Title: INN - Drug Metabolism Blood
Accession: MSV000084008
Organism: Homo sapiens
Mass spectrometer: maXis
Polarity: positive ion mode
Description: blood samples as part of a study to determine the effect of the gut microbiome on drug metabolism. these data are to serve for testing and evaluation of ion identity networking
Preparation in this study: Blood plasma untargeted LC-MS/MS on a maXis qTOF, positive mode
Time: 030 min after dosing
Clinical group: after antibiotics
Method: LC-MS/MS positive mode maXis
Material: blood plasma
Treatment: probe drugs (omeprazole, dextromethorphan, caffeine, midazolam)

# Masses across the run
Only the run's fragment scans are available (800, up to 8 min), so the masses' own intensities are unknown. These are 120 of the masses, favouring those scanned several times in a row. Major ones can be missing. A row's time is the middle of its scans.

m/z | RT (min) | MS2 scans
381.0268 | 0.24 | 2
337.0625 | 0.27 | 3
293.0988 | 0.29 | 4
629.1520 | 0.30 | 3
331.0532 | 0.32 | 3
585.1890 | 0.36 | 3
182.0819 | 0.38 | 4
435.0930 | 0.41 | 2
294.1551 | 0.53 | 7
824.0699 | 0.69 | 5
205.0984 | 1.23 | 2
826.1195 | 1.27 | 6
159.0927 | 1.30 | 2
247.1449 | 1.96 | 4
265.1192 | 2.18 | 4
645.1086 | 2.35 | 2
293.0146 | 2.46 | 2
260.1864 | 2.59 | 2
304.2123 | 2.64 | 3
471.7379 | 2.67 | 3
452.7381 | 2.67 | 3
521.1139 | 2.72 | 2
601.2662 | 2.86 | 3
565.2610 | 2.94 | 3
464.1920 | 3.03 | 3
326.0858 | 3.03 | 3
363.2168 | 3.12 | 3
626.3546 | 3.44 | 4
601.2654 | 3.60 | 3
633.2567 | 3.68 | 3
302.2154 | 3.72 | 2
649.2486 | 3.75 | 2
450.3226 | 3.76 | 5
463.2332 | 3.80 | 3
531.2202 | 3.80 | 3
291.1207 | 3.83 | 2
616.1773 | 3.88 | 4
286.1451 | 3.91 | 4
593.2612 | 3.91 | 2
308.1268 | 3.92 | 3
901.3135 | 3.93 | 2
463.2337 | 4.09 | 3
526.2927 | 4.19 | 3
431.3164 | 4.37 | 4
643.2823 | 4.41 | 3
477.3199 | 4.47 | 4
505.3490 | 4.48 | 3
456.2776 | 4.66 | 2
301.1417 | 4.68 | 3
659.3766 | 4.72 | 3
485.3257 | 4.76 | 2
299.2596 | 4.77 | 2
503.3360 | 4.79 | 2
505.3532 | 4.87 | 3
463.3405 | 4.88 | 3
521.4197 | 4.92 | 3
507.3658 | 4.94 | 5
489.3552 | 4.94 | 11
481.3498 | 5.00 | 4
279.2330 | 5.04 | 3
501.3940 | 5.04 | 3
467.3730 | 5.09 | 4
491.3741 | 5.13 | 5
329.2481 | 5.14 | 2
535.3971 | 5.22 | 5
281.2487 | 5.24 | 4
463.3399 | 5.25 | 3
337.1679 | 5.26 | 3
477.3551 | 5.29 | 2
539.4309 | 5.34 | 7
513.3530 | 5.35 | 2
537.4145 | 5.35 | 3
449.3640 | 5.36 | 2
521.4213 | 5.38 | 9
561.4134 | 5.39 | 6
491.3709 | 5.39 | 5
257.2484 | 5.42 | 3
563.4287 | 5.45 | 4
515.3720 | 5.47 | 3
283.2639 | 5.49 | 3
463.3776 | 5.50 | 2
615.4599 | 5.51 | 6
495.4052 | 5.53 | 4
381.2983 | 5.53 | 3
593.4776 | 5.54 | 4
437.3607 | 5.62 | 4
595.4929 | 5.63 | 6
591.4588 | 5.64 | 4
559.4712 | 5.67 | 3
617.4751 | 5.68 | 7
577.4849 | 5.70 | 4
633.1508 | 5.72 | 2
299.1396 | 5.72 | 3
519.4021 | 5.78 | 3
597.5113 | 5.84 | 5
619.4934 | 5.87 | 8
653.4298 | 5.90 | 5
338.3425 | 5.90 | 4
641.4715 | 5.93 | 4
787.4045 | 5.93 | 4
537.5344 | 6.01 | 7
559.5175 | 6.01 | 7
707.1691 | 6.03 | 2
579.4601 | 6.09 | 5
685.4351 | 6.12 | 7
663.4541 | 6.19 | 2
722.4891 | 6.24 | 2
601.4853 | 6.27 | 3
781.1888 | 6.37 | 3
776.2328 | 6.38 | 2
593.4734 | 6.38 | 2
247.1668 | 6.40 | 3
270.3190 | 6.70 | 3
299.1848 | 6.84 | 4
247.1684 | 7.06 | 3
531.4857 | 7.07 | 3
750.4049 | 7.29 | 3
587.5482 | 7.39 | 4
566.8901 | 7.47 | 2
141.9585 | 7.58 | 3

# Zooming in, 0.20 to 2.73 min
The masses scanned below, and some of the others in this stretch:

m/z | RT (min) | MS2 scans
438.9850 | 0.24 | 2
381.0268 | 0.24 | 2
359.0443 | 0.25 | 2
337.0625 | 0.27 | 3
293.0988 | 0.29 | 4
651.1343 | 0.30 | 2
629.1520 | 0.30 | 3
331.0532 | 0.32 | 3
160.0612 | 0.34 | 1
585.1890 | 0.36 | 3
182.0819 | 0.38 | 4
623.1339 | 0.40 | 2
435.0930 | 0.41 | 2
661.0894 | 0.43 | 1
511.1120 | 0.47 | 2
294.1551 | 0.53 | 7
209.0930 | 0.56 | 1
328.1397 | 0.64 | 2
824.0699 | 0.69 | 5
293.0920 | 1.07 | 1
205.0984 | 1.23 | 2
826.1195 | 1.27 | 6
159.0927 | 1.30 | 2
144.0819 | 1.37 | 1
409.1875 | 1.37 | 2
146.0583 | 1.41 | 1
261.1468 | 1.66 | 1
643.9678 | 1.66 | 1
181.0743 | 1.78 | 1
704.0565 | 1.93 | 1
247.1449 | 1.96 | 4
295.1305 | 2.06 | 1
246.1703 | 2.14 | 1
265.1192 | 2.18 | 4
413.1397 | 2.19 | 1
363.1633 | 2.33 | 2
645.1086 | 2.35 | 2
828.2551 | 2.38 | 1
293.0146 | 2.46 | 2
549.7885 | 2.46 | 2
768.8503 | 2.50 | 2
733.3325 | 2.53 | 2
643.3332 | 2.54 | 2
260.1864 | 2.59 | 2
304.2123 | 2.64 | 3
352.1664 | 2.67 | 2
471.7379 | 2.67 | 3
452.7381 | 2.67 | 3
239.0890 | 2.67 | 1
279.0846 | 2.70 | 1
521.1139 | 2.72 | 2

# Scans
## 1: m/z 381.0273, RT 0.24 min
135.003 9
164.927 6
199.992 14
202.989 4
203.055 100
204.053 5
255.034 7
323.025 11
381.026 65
Formula candidates: C10H14N4O8PS+, score 0.10.

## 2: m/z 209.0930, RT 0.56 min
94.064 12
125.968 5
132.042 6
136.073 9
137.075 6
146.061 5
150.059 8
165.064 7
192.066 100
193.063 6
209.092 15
Best structure, with high confidence: Kynurenine, Nc1ccccc1C(=O)CC(N)C(=O)O (C10H12N2O3, [M+H]+). Confidence 0.92. Likely class: Organooxygen compounds.
Structure candidates for C10H12N2O3 [M+H]+, most likely first: Kynurenine, Nc1ccccc1C(=O)CC(N)C(=O)O: 0.92; none of these: 0.08
Fragment ions: 94.064 C6H8N+ from *c1ccccc1N; 146.061 C9H8NO+; 192.066 C10H10NO3+; 193.063 C9H9N2O3+; 209.092 C10H13N2O3+ (precursor)

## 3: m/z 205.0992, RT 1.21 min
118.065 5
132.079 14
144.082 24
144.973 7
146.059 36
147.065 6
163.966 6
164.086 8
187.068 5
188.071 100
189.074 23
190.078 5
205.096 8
Likely Tryptophan, NC(Cc1c[nH]c2ccccc12)C(=O)O (C11H12N2O2, [M+H]+). Confidence 0.82. Likely class: Indoles and derivatives.
Structure candidates for C11H12N2O2 [M+H]+, most likely first: Tryptophan, NC(Cc1c[nH]c2ccccc12)C(=O)O: 0.82; none of these: 0.18
Fragment ions: 118.065 C8H8N+ from *c1c[nH]c2ccccc12; 132.079 C9H10N+ from *Cc1c[nH]c2ccccc12; 144.082 C10H10N+; 146.059 C9H8NO+; 188.071 C11H10NO2+; 205.096 C11H13N2O2+ (precursor)

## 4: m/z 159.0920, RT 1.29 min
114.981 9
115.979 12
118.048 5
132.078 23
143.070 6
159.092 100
Ion formula C10H11N2+; adduct and structure open. A better scan would help confirm this.

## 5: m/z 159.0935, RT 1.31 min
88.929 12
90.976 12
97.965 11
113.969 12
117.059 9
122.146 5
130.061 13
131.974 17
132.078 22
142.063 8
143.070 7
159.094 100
Ion formula probably C10H11N2+. A better scan would help confirm this.

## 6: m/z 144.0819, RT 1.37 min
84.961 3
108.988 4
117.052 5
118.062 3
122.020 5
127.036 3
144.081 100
Ion formula probably C10H10N+. A better scan would help confirm this.

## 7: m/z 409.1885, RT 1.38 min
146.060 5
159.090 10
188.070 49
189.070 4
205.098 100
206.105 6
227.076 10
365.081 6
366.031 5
Ion formula C22H25N4O4+; adduct and structure open. Confidence 0.99. Likely class: Indoles and derivatives.
Fragment ions: 146.060 C9H8NO+; 159.090 C10H11N2+; 188.070 C11H10NO2+; 189.070 C15H9+; 205.098 C11H13N2O2+; 227.076 C8H11N4O4+

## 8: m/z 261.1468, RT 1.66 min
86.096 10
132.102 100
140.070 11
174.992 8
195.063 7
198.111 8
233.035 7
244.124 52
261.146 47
Tentatively gamma-Glutamylleucine, CC(C)CC(NC(=O)CCC(N)C(=O)O)C(=O)O or a related isomer (C11H20N2O5, [M+H]+). Confidence 0.64. Likely class: Carboxylic acids and derivatives.
Fragment ions: 86.096 C5H12N+; 132.102 C6H14NO2+; 140.070 C7H10NO2+; 198.111 C10H16NO3+; 261.146 C11H21N2O5+ (precursor)

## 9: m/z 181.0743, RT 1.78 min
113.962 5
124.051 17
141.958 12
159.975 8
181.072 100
Likely Theophylline, Cn1c(=O)c2[nH]cnc2n(C)c1=O (C7H8N4O2, [M+H]+).

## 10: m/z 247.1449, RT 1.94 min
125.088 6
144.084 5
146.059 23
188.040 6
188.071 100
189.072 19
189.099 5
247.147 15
Ion formula C14H19N2O2+; adduct and structure open. A better scan would help confirm this. Confidence 0.98.
Fragment ions: 146.059 C9H8NO+; 188.071 C11H10NO2+; 247.147 C14H19N2O2+ (precursor)

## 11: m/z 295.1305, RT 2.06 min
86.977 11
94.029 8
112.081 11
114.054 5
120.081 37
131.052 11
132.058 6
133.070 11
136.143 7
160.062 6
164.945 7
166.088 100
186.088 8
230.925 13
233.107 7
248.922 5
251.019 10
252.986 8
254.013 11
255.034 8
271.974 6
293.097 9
Tentatively Glutamylphenylalanine, NC(CCC(=O)NC(Cc1ccccc1)C(=O)O)C(=O)O (C14H18N2O5, [M+H]+). Confidence 0.67. Likely class: Carboxylic acids and derivatives.
Structure candidates for C14H18N2O5 [M+H]+, most likely first: Glutamylphenylalanine, NC(CCC(=O)NC(Cc1ccccc1)C(=O)O)C(=O)O: 0.67; none of these: 0.33
Fragment ions: 94.029 C5H4NO+; 114.054 C5H8NO2+; 120.081 C8H10N+; 166.088 C9H12NO2+

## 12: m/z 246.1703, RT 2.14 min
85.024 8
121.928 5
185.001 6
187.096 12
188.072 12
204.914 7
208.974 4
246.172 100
Ion formula probably C12H24NO4+. A better scan would help confirm this.

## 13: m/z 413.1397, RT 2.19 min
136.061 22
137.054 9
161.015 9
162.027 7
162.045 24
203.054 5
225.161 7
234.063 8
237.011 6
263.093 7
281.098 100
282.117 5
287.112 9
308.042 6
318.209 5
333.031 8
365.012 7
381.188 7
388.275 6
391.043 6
Likely N6-Threonylcarbamoyladenosine, CC(O)C(NC(=O)Nc1ncnc2c1ncn2C1OC(CO)C(O)C1O)C(=O)O (C15H20N6O8, [M+H]+). Confidence 0.71. Likely class: Purine nucleosides.
Structure candidates for C15H20N6O8 [M+H]+, most likely first: N6-Threonylcarbamoyladenosine, CC(O)C(NC(=O)Nc1ncnc2c1ncn2C1OC(CO)C(O)C1O)C(=O)O: 0.71; none of these: 0.29
Fragment ions: 225.161 C12H21N2O2+; 237.011 C4H5N4O8+

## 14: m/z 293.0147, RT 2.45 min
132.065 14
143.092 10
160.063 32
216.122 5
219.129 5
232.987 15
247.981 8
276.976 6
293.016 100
Ion formula C9H10N4NaO2S2+; adduct and structure open. Another ion of the same compound would help confirm this.

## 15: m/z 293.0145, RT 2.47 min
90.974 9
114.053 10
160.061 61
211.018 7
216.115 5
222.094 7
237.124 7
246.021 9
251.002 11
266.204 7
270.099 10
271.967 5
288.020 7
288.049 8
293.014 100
Likely sulfamethizole, Cc1nnc(NS(=O)(=O)c2ccc(N)cc2)s1 (C9H10N4O2S2, [M+Na]+). Confidence 0.88. Likely class: Benzene and substituted derivatives. Another ion of the same compound would help confirm this.
Fragment ions: 251.002 C7H8N4NaOS2+; 293.014 C9H10N4NaO2S2+ (precursor)

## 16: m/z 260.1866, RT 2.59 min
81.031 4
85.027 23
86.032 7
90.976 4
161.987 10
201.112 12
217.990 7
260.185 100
Ion formula probably C13H26NO4+. Confidence 0.72.
Fragment ions: 85.027 C4H5O2+; 201.112 C10H17O4+; 260.185 C13H26NO4+ (precursor)

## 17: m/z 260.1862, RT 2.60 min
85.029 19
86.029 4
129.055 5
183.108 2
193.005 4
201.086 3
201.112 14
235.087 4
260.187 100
Ion formula C13H26NO4+; adduct and structure open. Confidence 0.96. Likely class: Fatty Acyls.
Fragment ions: 85.029 C4H5O2+; 129.055 C6H9O3+; 201.112 C10H17O4+; 260.187 C13H26NO4+ (precursor)

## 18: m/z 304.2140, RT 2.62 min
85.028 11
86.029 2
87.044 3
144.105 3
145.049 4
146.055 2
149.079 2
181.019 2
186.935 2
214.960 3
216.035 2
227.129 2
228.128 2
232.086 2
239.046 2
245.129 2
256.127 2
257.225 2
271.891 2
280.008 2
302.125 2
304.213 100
Ion formula C15H30NO5+; adduct and structure open. A better scan would help confirm this.

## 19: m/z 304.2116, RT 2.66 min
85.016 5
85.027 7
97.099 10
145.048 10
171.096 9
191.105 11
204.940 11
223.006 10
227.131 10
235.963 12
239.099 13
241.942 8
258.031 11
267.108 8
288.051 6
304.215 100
Ion formula C15H30NO5+; adduct and structure open. A better scan would help confirm this.

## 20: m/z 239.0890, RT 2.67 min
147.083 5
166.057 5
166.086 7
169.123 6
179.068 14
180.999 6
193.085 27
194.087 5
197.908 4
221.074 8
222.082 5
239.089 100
Ion formula probably C10H16NaO5+.

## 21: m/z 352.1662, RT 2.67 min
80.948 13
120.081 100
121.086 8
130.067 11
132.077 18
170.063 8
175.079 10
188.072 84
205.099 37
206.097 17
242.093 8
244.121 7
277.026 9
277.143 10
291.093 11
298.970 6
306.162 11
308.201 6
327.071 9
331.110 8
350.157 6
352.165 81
[M+H]+ of C20H21N3O3; probably H-phe-trp-oh, NC(Cc1ccccc1)C(=O)NC(Cc1c[nH]c2ccccc12)C(=O)O or a near isomer. Confidence 0.74. Likely class: Carboxylic acids and derivatives.
Structure candidates for C20H21N3O3 [M+H]+, most likely first: H-phe-trp-oh, NC(Cc1ccccc1)C(=O)NC(Cc1c[nH]c2ccccc12)C(=O)O: 0.45; none of these: 0.55
Fragment ions: 120.081 C8H10N+; 130.067 C9H8N+; 132.077 C4H10N3O2+; 188.072 C11H10NO2+; 206.097 C15H12N+; 242.093 C13H12N3O2+; 306.162 C19H20N3O+; 352.165 C20H22N3O3+ (precursor)

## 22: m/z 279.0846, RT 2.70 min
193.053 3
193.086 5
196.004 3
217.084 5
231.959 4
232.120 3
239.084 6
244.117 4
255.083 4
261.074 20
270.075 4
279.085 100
Ion formula probably C12H16NaO6+. A better scan would help confirm this.

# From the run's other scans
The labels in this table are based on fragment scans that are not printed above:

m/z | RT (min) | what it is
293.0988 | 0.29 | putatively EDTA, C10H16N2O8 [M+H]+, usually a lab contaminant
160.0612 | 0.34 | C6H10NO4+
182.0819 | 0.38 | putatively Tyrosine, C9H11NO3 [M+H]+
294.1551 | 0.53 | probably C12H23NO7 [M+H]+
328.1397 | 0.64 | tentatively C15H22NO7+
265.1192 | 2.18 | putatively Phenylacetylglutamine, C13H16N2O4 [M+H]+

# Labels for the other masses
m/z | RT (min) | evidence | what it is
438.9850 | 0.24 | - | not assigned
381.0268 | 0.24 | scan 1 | not assigned
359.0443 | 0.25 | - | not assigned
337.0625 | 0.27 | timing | probably [M+2Na-H]+ of the molecule that gives 293.0988 (putatively EDTA), usually a lab contaminant
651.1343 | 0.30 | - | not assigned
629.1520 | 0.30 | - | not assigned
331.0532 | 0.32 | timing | probably [M+K]+ of the molecule that gives 293.0988 (putatively EDTA), usually a lab contaminant
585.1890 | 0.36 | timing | probably [2M+H]+ of the molecule that gives 293.0988 (putatively EDTA), usually a lab contaminant
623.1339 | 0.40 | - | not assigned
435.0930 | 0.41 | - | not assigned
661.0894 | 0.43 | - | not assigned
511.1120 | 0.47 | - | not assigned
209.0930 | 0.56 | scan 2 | Kynurenine, C10H12N2O3 [M+H]+
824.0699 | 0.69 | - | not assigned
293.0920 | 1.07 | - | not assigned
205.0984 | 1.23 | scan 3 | likely Tryptophan, C11H12N2O2 [M+H]+
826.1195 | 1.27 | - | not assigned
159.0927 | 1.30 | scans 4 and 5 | probably C10H11N2+
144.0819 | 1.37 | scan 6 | tentatively C10H10N+
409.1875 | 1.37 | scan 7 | C22H25N4O4+
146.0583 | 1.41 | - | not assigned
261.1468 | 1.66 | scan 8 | tentatively gamma-Glutamylleucine or an isomer, C11H20N2O5 [M+H]+
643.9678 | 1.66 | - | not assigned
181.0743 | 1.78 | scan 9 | likely Theophylline, C7H8N4O2 [M+H]+
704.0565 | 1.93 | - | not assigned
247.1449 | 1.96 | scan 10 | probably C14H19N2O2+
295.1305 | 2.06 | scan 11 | tentatively Glutamylphenylalanine, C14H18N2O5 [M+H]+
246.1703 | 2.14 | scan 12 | tentatively C12H24NO4+
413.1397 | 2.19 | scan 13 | likely N6-Threonylcarbamoyladenosine, C15H20N6O8 [M+H]+
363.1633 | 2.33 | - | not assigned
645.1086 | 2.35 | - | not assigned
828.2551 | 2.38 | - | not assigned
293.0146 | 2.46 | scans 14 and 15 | likely sulfamethizole, C9H10N4O2S2 [M+Na]+, often an added standard
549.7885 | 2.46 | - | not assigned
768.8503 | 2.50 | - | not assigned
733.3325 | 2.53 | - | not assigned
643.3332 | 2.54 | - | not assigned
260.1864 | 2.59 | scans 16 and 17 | tentatively C13H26NO4+
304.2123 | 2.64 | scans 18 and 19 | probably C15H30NO5+
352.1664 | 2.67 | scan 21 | likely H-phe-trp-oh or an isomer, C20H21N3O3 [M+H]+
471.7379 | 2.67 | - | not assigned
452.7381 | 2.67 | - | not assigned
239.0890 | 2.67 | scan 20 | tentatively C10H16NaO5+
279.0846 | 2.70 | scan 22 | tentatively C12H16NaO6+
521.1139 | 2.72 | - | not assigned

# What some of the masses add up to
- At 0.29 min, 4 masses probably come from one molecule, putatively EDTA (C10H16N2O8), usually a lab contaminant: 293.0988 [M+H]+, 331.0532 [M+K]+, 337.0625 [M+2Na-H]+ and 585.1890 [2M+H]+.